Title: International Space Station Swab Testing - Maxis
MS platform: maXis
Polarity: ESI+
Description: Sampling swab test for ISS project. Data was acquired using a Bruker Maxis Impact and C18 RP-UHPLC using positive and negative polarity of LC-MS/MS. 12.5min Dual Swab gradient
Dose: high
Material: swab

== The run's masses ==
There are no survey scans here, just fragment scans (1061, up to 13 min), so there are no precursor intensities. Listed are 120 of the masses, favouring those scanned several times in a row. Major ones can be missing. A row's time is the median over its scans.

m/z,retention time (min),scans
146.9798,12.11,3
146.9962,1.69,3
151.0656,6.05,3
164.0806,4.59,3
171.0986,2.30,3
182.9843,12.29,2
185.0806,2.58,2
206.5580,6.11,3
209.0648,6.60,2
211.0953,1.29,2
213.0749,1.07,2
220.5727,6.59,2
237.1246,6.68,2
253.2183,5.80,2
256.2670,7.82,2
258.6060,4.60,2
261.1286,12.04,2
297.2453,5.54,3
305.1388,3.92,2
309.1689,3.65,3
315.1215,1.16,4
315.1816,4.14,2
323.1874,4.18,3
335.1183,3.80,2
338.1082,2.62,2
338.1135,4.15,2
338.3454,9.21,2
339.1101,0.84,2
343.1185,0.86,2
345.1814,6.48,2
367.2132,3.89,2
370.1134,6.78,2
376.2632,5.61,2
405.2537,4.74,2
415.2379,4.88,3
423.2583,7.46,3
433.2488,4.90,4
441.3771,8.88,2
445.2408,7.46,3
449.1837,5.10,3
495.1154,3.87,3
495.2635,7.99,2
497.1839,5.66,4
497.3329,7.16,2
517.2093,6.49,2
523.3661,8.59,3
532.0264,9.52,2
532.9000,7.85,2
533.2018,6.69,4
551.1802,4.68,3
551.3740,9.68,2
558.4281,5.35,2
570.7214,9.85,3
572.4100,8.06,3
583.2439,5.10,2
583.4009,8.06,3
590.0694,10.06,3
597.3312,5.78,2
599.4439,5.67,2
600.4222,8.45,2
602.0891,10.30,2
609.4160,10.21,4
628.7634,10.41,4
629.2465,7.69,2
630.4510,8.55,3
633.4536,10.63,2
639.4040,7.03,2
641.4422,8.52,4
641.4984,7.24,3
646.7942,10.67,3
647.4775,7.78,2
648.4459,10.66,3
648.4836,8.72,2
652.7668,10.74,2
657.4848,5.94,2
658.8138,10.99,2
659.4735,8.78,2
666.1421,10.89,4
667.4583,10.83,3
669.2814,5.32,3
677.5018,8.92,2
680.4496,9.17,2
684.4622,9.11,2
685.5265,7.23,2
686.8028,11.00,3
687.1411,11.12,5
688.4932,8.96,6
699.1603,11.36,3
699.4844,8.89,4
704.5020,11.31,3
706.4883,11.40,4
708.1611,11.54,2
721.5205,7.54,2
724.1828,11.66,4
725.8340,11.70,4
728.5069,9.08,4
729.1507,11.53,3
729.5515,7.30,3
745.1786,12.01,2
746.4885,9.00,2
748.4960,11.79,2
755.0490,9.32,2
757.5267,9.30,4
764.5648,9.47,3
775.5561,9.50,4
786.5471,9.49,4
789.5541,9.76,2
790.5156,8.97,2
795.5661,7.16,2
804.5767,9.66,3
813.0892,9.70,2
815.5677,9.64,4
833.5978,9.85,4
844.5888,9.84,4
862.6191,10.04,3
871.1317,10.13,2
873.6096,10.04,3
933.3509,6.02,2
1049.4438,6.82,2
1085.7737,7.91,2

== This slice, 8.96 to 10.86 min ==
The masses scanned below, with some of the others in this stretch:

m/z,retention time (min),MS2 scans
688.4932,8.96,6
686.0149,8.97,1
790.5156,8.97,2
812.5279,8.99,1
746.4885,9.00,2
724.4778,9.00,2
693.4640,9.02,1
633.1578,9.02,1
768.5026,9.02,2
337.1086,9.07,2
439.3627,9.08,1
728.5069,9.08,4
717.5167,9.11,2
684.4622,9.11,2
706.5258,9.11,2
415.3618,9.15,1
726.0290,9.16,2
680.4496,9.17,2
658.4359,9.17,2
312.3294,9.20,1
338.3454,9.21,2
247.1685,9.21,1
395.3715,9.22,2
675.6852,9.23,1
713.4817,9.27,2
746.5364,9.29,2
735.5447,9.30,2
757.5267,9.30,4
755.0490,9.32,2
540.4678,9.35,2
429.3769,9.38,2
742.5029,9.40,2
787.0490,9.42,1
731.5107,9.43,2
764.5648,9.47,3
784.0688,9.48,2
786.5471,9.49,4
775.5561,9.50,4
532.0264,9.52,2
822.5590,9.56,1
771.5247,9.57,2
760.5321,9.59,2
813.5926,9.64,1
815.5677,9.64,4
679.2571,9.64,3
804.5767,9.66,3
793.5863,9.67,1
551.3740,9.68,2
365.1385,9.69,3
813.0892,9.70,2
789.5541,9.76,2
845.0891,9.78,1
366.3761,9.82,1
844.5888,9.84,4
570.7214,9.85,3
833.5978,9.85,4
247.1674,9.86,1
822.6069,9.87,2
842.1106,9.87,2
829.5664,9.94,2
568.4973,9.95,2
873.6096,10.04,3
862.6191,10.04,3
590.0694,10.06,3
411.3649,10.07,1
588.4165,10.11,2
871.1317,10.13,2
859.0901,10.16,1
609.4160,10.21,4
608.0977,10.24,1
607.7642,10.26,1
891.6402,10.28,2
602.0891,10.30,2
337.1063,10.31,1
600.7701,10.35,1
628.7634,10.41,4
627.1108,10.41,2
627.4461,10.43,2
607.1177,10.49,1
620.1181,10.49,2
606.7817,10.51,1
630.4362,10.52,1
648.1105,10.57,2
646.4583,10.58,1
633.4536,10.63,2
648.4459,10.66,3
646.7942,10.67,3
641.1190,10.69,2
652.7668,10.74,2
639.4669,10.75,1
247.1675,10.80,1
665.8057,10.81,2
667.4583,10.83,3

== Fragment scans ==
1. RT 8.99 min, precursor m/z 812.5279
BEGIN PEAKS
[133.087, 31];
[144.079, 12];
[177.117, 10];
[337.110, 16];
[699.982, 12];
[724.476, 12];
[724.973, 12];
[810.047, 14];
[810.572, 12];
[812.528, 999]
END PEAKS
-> No formula scored well. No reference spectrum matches.

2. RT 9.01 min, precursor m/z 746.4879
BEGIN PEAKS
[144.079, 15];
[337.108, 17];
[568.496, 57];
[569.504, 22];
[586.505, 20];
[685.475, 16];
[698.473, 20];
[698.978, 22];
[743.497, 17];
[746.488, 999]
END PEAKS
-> No formula scored well. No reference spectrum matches.

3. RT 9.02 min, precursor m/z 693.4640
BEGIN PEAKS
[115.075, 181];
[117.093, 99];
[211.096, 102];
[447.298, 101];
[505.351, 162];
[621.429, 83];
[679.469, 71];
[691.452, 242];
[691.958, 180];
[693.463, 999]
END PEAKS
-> Best ion formula, uncertain: C37H66NaO10+. Another ion of the same compound would help confirm this. Confidence 0.74.
Peak assignments: 115.075: C6H11O2+ | 117.093: C6H13O2+ | 621.429: C34H62NaO8+ (loss of C3H4O2) | 693.463: C37H66NaO10+ precursor

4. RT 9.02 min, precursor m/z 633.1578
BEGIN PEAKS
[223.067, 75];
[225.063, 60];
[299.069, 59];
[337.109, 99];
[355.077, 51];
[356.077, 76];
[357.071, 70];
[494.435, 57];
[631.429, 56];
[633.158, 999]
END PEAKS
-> Likely siloxane background ion. A better scan would help confirm this. Confidence 0.69.

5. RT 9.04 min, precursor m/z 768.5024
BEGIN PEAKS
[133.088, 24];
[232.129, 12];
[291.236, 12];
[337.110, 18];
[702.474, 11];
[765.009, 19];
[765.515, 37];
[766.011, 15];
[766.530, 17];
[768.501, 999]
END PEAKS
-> No formula scored well. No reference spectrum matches.

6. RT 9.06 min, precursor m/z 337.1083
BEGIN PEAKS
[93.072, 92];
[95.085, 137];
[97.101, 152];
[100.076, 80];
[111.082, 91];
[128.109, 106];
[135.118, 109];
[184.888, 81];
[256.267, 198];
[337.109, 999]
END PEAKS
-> By mass alone: 128.109 C7H14NO+, 97.101 C7H13+. No formula scored well. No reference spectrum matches.

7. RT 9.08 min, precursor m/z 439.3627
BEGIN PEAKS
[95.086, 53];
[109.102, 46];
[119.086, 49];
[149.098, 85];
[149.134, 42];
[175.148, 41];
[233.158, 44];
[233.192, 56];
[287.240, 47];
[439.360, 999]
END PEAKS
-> Best ion formula, uncertain: C30H47O2+. A better scan would help confirm this. Confidence 0.70.
Peak assignments: 95.086: C7H11+ | 109.102: C8H13+ | 119.086: C9H11+ | 149.098: C10H13O+ | 149.134: C11H17+ | 175.148: C13H19+ | 233.192: C16H25O+ | 287.240: C20H31O+ | 439.360: C30H47O2+ precursor

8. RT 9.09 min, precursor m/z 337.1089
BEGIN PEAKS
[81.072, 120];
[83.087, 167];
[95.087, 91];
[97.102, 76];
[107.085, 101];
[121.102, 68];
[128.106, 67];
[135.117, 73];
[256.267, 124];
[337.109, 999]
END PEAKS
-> By mass alone: 121.102 C9H13+, 97.102 C7H13+, 95.087 C7H11+, 83.087 C6H11+, 81.072 C6H9+. No formula scored well. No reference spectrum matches.

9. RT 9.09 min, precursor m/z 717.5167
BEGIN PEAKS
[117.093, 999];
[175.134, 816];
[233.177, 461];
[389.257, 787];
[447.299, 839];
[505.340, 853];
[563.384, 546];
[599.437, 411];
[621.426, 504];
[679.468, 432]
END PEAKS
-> Candidate ion formulas, none certain: C39H73O11+, score 0.14. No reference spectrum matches.

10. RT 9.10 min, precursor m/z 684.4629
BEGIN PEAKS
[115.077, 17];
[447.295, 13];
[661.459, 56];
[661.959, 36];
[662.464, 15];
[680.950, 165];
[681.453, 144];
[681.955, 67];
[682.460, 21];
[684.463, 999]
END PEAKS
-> By mass alone: 115.077 C6H11O2+. No formula scored well. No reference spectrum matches.

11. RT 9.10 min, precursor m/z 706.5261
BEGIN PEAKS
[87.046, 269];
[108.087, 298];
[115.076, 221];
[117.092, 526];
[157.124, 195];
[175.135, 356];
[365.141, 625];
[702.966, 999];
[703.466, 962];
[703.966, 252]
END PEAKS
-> By mass alone: 87.046 C4H7O2+. No formula scored well. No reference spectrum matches.

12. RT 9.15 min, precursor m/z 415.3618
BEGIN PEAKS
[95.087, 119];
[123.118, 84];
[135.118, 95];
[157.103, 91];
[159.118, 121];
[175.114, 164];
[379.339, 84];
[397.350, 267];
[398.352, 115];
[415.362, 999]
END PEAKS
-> Mass differences fit H2O to 397.350, 2 H2O to 379.339. Candidate ion formulas, none certain: C28H47O2+, score 0.69. Assuming C28H47O2+: assigned ions: 397.350 C28H45O+, 379.339 C28H43+, 175.114 C12H15O+, 159.118 C12H15+, 157.103 C12H13+, 135.118 C10H15+, 123.118 C9H15+, 95.087 C7H11+. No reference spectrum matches.

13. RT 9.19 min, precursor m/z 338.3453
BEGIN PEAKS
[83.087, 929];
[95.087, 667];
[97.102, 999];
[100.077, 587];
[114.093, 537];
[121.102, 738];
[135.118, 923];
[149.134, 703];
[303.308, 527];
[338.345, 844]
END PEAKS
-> Ion C22H44NO+, likely [M+H]+ of C22H43NO; structure open. Confidence 0.97. Likely class: Fatty Acyls.
Peak assignments: 83.087: C6H11+ | 95.087: C7H11+ | 97.102: C7H13+ | 100.077: C5H10NO+ | 114.093: C6H12NO+ | 121.102: C9H13+ | 135.118: C10H15+ | 149.134: C11H17+ | 303.308: C22H39+ (loss of H2O + NH3) | 338.345: C22H44NO+ precursor

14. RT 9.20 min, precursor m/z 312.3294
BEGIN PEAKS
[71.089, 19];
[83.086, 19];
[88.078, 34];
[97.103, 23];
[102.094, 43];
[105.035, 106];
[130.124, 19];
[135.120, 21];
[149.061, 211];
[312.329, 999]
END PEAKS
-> Ion C20H42NO+, likely [M+H]+ of C20H41NO; structure open.

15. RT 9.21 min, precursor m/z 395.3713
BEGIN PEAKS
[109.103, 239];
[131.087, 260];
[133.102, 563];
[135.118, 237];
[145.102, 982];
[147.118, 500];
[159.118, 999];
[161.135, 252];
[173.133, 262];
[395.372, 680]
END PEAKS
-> Best ion formula, uncertain: C29H47+. Confidence 0.86. Likely class: Steroids and steroid derivatives. A better scan would help confirm this.
Ranked candidates: Ikshusterol, CCC(CCC(C)C1CCC2C3C(O)C=C4CC(O)CCC4(C)C3CCC12C)C(C)C as [M+H-2H2O]+, p=15% | Stigmast-4-ene-3,6-diol, CCC(CCC(C)C1CCC2C3CC(O)C4=CC(O)CCC4(C)C3CCC12C)C(C)C as [M+H-2H2O]+, p=4% | CCC(CCC(C)C1CCC2C3C=CC4=CC=CCC4(C)C3CCC12C)C(C)C as [M+H]+, p=3% | something else, p=78%
Peak assignments: 109.103: C8H13+ | 131.087: C10H11+ | 133.102: C10H13+ | 135.118: C10H15+ | 145.102: C11H13+ | 147.118: C11H15+ | 159.118: C12H15+ | 161.135: C12H17+ | 173.133: C13H17+ | 395.372: C29H47+ precursor

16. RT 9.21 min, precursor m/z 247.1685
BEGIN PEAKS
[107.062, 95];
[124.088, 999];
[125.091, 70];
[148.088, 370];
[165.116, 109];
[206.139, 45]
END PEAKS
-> Best ion formula, uncertain: C12H19N6+. Confidence 0.74.
Peak assignments: 107.062: C6H7N2+ | 124.088: C6H10N3+ | 148.088: C8H10N3+ (loss of C4H9N3) | 165.116: C8H13N4+ (loss of C4H6N2) | 206.139: C10H16N5+ (loss of C2H3N)

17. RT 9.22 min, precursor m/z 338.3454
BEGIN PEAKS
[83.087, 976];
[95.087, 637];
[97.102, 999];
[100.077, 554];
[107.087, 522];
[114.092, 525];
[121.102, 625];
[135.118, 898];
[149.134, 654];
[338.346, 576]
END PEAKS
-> Tentatively the lipid FA 22:1 amide (C22H43NO, [M+H]+). Confidence 0.98.
Peak assignments: 83.087: C6H11+ | 95.087: C7H11+ | 97.102: C7H13+ | 100.077: C5H10NO+ | 107.087: C8H11+ | 114.092: C6H12NO+ | 121.102: C9H13+ | 135.118: C10H15+ | 149.134: C11H17+ | 338.346: C22H44NO+ precursor

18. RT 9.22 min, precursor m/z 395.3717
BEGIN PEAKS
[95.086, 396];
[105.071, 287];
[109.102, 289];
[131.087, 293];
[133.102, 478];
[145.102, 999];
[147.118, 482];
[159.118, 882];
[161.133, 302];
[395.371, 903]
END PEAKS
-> Best ion formula, uncertain: C29H47+. Confidence 0.86. Likely class: Steroids and steroid derivatives. A better scan would help confirm this.
Ranked candidates: Ikshusterol, CCC(CCC(C)C1CCC2C3C(O)C=C4CC(O)CCC4(C)C3CCC12C)C(C)C as [M+H-2H2O]+, p=15% | Stigmast-4-ene-3,6-diol, CCC(CCC(C)C1CCC2C3CC(O)C4=CC(O)CCC4(C)C3CCC12C)C(C)C as [M+H-2H2O]+, p=4% | CCC(CCC(C)C1CCC2C3C=CC4=CC=CCC4(C)C3CCC12C)C(C)C as [M+H]+, p=3% | something else, p=78%
Peak assignments: 95.086: C7H11+ | 105.071: C8H9+ | 109.102: C8H13+ | 131.087: C10H11+ | 133.102: C10H13+ | 145.102: C11H13+ | 147.118: C11H15+ | 159.118: C12H15+ | 161.133: C12H17+ | 395.371: C29H47+ precursor

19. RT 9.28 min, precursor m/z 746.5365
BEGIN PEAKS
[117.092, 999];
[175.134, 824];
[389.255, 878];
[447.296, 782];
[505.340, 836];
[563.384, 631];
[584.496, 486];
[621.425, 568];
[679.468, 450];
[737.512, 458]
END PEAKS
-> Candidate ion formulas, none certain: C40H76NO11+, score 0.08. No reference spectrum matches.

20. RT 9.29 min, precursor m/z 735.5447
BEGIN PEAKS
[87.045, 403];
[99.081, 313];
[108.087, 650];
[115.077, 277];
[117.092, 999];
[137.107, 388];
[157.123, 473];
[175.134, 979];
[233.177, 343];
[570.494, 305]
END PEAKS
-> By mass alone: 115.077 C6H11O2+, 87.045 C4H7O2+. No formula scored well. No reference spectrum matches.

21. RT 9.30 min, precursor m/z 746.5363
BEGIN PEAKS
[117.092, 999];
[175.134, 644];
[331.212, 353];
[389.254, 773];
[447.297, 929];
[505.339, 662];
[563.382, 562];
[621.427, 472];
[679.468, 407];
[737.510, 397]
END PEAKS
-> Candidate ion formulas, none certain: C47H72NO6+, score 0.10. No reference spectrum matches.

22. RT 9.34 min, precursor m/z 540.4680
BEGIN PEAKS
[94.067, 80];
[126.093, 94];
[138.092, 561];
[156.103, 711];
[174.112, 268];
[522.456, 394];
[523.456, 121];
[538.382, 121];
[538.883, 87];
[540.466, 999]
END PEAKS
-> Probably Cer 32:2;O4, C32H61NO5, as [M+H]+. A better scan would help confirm this. Confidence 0.81.
Peak assignments: 94.067: C6H8N+ | 126.093: C7H12NO+ | 138.092: C8H12NO+ | 156.103: C8H14NO2+ | 174.112: C8H16NO3+ | 522.456: C32H60NO4+ (loss of H2O) | 540.466: C32H62NO5+ precursor

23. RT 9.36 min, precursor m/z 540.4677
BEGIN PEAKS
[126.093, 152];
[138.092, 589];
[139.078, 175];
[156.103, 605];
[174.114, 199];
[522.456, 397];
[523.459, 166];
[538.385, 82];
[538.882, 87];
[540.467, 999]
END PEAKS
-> Probably Cer 32:2;O4, C32H61NO5, as [M+H]+. Confidence 0.85.
Peak assignments: 126.093: C7H12NO+ | 138.092: C8H12NO+ | 139.078: C8H11O2+ | 156.103: C8H14NO2+ | 174.114: C8H16NO3+ | 522.456: C32H60NO4+ (loss of H2O) | 540.467: C32H62NO5+ precursor

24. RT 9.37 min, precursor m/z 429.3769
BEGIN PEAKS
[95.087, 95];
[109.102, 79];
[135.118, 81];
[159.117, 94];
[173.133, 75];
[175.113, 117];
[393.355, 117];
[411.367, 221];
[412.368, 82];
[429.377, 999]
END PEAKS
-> Tentatively CCC(CCC(C)C1CCC2C3C(=O)C=C4CC(O)CCC4(C)C3CCC12C)C(C)C or a related isomer (C29H48O2, [M+H]+). Confidence 0.50.
Ranked candidates for C29H48O2 [M+H]+: CCC(CCC(C)C1CCC2C3C(=O)C=C4CC(O)CCC4(C)C3CCC12C)C(C)C, p=20% | 6alpha-hydroxystigmast-4-en-3-one, CCC(CCC(C)C1CCC2C3CC(O)C4=CC(=O)CCC4(C)C3CCC12C)C(C)C, p=10% | CCC(CCC(C)C1CCC2C3C(C=O)=C4CC(O)CCC4(C)C3CCC12C)C(C)C, p=5% | something else, p=65%
Peak assignments: 95.087: C7H11+ | 109.102: C8H13+ | 135.118: C10H15+ | 159.117: C12H15+ | 173.133: C13H17+ | 175.113: C12H15O+ | 393.355: C29H45+ (loss of 2 H2O) | 411.367: C29H47O+ (loss of H2O) | 429.377: C29H49O2+ precursor

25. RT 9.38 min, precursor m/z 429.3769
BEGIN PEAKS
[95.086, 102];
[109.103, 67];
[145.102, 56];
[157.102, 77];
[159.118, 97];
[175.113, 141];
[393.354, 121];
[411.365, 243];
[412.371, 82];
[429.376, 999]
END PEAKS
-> Tentatively CCC(CCC(C)C1CCC2C3C(=O)C=C4CC(O)CCC4(C)C3CCC12C)C(C)C or a related isomer (C29H48O2, [M+H]+). Confidence 0.51.
Ranked candidates for C29H48O2 [M+H]+: CCC(CCC(C)C1CCC2C3C(=O)C=C4CC(O)CCC4(C)C3CCC12C)C(C)C, p=20% | 6alpha-hydroxystigmast-4-en-3-one, CCC(CCC(C)C1CCC2C3CC(O)C4=CC(=O)CCC4(C)C3CCC12C)C(C)C, p=10% | CCC(CCC(C)C1CCC2C3C(C=O)=C4CC(O)CCC4(C)C3CCC12C)C(C)C, p=5% | something else, p=65%
Peak assignments: 95.086: C7H11+ | 109.103: C8H13+ | 145.102: C11H13+ | 157.102: C12H13+ | 159.118: C12H15+ | 175.113: C12H15O+ | 393.354: C29H45+ (loss of 2 H2O) | 411.365: C29H47O+ (loss of H2O) | 429.376: C29H49O2+ precursor

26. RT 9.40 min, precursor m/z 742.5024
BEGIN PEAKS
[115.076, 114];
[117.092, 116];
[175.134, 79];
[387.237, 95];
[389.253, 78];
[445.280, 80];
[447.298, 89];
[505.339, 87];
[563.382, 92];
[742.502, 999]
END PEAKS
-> Candidate ion formulas, none certain: C40H73NO9P+, score 0.22. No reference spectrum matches.

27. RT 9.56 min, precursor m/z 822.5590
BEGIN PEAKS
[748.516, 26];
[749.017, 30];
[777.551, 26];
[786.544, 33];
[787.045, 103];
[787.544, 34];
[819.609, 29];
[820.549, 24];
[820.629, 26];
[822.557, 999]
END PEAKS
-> Mass differences fit 2 H2O to 786.544. No formula scored well. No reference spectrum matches.

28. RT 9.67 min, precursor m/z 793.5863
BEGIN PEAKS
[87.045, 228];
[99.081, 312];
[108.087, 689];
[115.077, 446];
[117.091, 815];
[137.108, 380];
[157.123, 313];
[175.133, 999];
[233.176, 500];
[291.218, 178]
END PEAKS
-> By mass alone: 137.108 C8H13N2+, 87.045 C4H7O2+. No formula scored well. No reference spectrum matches.

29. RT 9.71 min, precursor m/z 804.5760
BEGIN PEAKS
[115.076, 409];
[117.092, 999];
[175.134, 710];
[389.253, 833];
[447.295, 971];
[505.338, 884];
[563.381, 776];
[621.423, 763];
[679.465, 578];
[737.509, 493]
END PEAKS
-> No formula scored well. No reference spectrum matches.

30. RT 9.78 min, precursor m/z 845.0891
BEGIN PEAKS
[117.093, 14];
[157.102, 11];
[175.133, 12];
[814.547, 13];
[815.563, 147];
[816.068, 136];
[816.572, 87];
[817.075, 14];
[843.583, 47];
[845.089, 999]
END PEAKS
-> By mass alone: 117.093 C6H13O2+. No formula scored well. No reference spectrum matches.

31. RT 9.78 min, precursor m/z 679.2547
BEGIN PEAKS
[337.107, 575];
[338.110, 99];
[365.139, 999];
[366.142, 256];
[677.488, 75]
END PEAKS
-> Candidate ion formulas, none certain: C40H39O10+, score 0.14. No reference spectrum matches.

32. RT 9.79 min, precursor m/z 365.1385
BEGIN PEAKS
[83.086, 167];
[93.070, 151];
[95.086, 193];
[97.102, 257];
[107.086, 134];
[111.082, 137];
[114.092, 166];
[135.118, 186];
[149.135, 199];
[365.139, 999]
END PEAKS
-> By mass alone: 97.102 C7H13+, 95.086 C7H11+, 83.086 C6H11+. No formula scored well. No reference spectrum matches.

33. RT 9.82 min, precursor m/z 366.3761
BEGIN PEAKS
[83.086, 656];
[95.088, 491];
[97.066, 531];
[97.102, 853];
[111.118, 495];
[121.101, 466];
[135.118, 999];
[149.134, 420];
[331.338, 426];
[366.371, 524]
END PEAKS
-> Tentatively the lipid FA 24:1 amide (C24H47NO, [M+H]+). Confidence 0.53.
Peak assignments: 83.086: C6H11+ | 97.066: C6H9O+ | 97.102: C7H13+ | 111.118: C8H15+ | 121.101: C9H13+ | 135.118: C10H15+ | 149.134: C11H17+ | 331.338: C24H43+ (loss of H2O + NH3) | 366.371: C24H48NO+ precursor

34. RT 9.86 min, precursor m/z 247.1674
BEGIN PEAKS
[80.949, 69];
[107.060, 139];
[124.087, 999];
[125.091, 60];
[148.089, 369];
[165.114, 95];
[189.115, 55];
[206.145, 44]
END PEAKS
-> Best ion formula, uncertain: C12H19N6+. Confidence 0.74.
Peak assignments: 107.060: C6H7N2+ | 124.087: C6H10N3+ | 148.089: C8H10N3+ (loss of C4H9N3) | 165.114: C8H13N4+ (loss of C4H6N2) | 189.115: C10H13N4+ (loss of C2H6N2)

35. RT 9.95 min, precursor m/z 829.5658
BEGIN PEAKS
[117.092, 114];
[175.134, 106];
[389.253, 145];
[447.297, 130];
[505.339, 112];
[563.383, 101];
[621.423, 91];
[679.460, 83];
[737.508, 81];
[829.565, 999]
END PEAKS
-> No formula scored well. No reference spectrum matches.

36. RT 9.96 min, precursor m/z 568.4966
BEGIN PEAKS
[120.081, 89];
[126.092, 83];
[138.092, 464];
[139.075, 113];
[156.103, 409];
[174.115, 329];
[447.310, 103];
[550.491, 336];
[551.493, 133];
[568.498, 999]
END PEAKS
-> Best ion formula, uncertain: C34H66NO5+. A better scan would help confirm this. Confidence 0.79.
Peak assignments: 120.081: C8H10N+ | 126.092: C7H12NO+ | 138.092: C8H12NO+ | 139.075: C8H11O2+ | 156.103: C8H14NO2+ | 174.115: C8H16NO3+ | 550.491: C34H64NO4+ (loss of H2O) | 568.498: C34H66NO5+ precursor

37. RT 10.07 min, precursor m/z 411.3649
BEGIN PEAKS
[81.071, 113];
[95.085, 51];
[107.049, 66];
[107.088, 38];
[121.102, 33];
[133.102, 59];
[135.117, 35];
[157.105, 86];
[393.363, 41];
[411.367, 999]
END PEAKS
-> Best ion formula, uncertain: C29H47O+. A better scan would help confirm this. Confidence 0.71.
Peak assignments: 81.071: C6H9+ | 95.085: C7H11+ | 107.049: C7H7O+ | 107.088: C8H11+ | 121.102: C9H13+ | 133.102: C10H13+ | 135.117: C10H15+ | 411.367: C29H47O+ precursor

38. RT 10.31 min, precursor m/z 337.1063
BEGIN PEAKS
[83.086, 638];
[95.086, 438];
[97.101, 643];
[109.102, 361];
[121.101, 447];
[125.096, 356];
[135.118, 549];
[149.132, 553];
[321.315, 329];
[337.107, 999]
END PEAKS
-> By mass alone: 97.101 C7H13+, 83.086 C6H11+. Candidate ion formulas, none certain: C12H21N2O7S+, score 0.17. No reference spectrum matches.

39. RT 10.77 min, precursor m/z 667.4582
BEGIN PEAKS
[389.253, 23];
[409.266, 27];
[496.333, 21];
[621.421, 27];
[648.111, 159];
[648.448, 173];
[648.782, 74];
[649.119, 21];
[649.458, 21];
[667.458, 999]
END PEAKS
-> Mass differences fit C2H6O to 621.421. No formula scored well. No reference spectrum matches.

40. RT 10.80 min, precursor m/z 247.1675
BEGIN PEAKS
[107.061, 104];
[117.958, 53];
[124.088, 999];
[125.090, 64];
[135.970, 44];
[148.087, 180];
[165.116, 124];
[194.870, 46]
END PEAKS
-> Best ion formula, uncertain: C12H19N6+. Confidence 0.74.
Peak assignments: 107.061: C6H7N2+ | 124.088: C6H10N3+ | 148.087: C8H10N3+ (loss of C4H9N3) | 165.116: C8H13N4+ (loss of C4H6N2)

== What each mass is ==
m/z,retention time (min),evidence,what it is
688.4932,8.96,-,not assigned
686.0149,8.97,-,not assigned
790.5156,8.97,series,"likely a PEG-type polymer or detergent, in a series with steps of C2H4O"
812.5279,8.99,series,"likely a PEG-type polymer or detergent, in a series with steps of C2H4O"
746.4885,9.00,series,"likely a PEG-type polymer or detergent, in a series with steps of C2H4O"
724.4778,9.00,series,"likely a PEG-type polymer or detergent, in a series with steps of C2H4O"
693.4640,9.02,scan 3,tentatively C37H66NaO10+
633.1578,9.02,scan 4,probably a siloxane background ion
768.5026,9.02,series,"likely a PEG-type polymer or detergent, in a series with steps of C2H4O"
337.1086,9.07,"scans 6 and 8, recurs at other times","not assigned (perhaps background, or a peak's tail)"
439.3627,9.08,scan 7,tentatively C30H47O2+
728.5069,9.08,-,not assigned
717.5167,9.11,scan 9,not assigned
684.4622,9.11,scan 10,not assigned
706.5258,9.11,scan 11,not assigned
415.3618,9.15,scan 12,not assigned
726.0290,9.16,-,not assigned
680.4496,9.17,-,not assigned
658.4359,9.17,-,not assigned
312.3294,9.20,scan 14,probably C20H41NO [M+H]+
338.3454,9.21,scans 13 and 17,"tentatively FA 22:1 amide, C22H43NO [M+H]+, usually a lab contaminant"
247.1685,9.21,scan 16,tentatively C12H19N6+
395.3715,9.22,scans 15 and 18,tentatively C29H47+
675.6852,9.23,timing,"probably [2M+H]+ of the molecule that gives 338.3454 (tentatively FA 22:1 amide), usually a lab contaminant"
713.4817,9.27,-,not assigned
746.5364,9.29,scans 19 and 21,not assigned
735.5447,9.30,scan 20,not assigned
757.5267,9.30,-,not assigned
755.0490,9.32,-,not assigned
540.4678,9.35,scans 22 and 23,"likely Cer 32:2;O4, C32H61NO5 [M+H]+"
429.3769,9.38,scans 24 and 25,"tentatively CCC(CCC(C)C1CCC2C3C(=O)C=C4CC(O)CCC4(C)C3CCC12C)C(C)C or an isomer, C29H48O2 [M+H]+"
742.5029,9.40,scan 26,not assigned
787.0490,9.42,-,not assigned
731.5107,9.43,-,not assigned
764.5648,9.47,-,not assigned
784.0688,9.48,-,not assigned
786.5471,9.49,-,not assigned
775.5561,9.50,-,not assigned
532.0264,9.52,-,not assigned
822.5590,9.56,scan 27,not assigned
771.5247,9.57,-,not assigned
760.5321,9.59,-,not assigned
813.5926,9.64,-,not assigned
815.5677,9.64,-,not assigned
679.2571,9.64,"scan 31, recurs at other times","not assigned (perhaps background, or a peak's tail)"
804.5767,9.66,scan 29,not assigned
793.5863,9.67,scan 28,not assigned
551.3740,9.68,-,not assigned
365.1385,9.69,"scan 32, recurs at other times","not assigned (perhaps background, or a peak's tail)"
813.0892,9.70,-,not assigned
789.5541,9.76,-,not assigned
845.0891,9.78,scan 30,not assigned
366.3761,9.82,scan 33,"tentatively FA 24:1 amide, C24H47NO [M+H]+, usually a lab contaminant"
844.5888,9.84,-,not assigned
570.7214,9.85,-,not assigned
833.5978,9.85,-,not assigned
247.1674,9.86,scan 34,tentatively C12H19N6+
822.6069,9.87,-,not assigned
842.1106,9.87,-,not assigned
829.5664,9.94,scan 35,not assigned
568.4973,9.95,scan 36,tentatively C34H66NO5+
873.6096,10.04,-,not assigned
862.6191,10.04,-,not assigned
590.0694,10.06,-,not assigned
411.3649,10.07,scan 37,tentatively C29H47O+
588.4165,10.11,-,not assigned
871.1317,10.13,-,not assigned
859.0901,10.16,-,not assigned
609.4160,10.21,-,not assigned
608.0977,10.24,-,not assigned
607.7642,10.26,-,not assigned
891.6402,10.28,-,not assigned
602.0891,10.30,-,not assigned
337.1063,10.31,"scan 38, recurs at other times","not assigned (perhaps background, or a peak's tail)"
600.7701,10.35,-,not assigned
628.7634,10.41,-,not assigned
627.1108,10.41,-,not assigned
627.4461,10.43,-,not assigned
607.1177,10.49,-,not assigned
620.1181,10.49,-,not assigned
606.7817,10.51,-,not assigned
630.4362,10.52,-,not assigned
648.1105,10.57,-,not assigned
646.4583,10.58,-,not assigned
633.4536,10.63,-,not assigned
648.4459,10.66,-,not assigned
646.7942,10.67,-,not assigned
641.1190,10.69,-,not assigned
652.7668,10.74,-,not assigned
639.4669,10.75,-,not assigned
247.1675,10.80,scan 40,tentatively C12H19N6+
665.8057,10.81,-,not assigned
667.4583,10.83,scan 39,not assigned

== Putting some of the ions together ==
- At 9.21 min, 2 masses probably come from one molecule, tentatively FA 22:1 amide (C22H43NO), usually a lab contaminant: 338.3454 [M+H]+ and 675.6852 [2M+H]+.